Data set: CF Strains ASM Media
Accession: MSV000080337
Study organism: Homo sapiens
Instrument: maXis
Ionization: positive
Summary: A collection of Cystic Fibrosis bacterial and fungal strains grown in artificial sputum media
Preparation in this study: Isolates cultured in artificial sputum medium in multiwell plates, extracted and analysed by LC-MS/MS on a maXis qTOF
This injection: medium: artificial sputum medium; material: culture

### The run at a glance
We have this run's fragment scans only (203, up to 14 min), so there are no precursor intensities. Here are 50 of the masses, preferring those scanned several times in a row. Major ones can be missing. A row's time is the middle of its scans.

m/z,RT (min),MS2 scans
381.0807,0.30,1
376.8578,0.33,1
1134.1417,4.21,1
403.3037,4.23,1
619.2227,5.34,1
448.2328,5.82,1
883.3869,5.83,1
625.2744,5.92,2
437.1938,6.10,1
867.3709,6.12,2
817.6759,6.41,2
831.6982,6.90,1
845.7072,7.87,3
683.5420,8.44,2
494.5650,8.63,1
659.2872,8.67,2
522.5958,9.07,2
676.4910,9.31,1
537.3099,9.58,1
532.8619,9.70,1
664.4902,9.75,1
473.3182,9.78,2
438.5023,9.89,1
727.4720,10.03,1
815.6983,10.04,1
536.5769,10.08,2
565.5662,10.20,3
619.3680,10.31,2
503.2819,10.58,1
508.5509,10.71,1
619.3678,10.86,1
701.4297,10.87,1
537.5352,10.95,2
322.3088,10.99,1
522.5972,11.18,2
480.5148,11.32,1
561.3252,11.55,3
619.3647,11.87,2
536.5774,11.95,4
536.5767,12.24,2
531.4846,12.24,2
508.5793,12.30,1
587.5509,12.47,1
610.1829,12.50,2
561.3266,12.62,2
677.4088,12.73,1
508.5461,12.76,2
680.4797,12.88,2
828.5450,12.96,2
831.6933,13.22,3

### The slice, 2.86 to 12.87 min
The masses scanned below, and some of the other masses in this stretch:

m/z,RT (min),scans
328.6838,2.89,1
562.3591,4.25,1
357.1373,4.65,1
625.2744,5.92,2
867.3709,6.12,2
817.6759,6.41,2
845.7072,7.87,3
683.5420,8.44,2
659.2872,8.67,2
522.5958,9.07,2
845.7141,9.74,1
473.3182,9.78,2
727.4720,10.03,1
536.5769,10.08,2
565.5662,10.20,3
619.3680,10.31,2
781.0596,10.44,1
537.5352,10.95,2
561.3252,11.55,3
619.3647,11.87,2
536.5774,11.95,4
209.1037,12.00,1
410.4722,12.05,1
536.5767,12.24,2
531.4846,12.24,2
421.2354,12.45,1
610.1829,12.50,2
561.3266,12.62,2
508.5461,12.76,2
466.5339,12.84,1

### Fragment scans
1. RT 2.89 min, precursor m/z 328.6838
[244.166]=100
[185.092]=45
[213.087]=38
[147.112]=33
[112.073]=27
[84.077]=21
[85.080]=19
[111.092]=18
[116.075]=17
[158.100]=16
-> Fragments with one fitting formula: 111.092 C6H11N2+. Formula: undetermined. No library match.

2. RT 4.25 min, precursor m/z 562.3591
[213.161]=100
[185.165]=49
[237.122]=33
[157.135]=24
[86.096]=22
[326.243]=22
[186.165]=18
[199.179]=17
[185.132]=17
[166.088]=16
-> Tentative composition C29H48N5O6+. Confidence 0.60.
Annotated peaks:
326.243 C17H32N3O3+
213.161 C11H21N2O2+
185.165 C10H21N2O+
185.132 C14H17+
157.135 C8H17N2O+
86.096 C5H12N+
Structure candidates for C29H47N5O6 [M+H]+, most likely first:
CCC(C)C(NC(=O)C(C)NC(=O)C(CC(C)C)NC(=O)C(N)C(C)C)C(=O)NC(Cc1ccccc1)C(=O)O (in silico) 8%
CCC(C)C(NC(=O)C(C)NC(=O)C(N)Cc1ccccc1)C(=O)NC(CC(C)C)C(=O)NC(C(=O)O)C(C)C 5%
CCC(C)C(NC(=O)C(C)N)C(=O)NC(CC(C)C)C(=O)NC(C(=O)NC(Cc1ccccc1)C(=O)O)C(C)C (in silico) 3%
something else 84%

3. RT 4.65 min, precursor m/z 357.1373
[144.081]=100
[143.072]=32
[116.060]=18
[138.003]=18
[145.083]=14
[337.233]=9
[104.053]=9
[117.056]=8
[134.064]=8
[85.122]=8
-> Fragments with one fitting formula: 144.081 C10H10N+. Formula: undetermined. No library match.

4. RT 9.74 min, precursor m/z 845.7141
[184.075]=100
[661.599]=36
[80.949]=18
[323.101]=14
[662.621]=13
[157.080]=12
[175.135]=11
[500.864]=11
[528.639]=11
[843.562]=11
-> A weak lead: PC O-40:2, C48H94NO7P, [M+NH4]+.

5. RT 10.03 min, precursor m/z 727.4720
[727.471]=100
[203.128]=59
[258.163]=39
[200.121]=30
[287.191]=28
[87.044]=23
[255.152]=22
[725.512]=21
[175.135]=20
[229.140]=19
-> Fragments with one fitting formula: 87.044 C4H7O2+. Formula: undetermined. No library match.

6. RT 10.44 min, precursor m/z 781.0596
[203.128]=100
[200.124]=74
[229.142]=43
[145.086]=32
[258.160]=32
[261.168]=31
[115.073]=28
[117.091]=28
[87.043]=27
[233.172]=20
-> Fragments with one fitting formula: 87.043 C4H7O2+. Formula: undetermined. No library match.

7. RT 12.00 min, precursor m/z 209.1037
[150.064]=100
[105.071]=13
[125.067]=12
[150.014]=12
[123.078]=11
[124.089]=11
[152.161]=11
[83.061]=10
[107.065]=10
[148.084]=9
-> Tentative composition C9H13N4O2+. This scan alone may not settle the call. Much of the strong signal is not assigned to this ion.

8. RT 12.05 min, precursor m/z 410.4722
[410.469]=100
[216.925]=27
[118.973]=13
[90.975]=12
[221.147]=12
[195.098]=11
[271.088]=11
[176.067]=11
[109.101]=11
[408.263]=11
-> Tentative composition C28H60N+. This scan alone may not settle the call.

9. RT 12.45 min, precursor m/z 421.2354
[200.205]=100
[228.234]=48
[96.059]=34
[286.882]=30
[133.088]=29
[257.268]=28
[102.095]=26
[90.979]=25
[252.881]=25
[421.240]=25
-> Tentative composition C18H39NaO7P+. This scan alone may not settle the call. Much of the strong signal is not assigned to this ion.

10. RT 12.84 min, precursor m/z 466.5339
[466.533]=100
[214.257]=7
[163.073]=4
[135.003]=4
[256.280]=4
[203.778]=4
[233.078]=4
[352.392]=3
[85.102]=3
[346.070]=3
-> Tentative composition C32H68N+. This scan alone may not settle the call.

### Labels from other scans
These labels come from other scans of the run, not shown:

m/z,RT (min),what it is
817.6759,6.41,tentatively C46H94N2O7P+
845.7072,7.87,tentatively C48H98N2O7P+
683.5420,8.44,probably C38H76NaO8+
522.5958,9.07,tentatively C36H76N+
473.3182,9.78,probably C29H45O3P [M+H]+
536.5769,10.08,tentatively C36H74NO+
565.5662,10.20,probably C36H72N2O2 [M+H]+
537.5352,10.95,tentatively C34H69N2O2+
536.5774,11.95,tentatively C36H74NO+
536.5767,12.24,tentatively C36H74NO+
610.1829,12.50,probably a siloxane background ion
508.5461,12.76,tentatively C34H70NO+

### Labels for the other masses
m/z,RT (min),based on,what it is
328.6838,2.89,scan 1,unlabelled
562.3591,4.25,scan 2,tentatively C29H48N5O6+
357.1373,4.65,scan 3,unlabelled
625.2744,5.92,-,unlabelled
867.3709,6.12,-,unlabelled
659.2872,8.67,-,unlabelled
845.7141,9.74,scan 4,"tentatively PC O-40:2, C48H94NO7P [M+NH4]+"
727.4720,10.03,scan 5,unlabelled
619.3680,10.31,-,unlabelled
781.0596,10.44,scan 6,unlabelled
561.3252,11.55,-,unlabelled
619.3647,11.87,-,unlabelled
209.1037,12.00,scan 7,tentatively C9H13N4O2+ (the spectrum may be mixed)
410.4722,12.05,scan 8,tentatively C28H60N+
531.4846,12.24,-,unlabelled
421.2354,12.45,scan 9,tentatively C18H39NaO7P+ (the spectrum may be mixed)
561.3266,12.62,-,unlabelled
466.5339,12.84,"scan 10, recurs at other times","tentatively C32H68N+ (perhaps background, or a peak's tail)"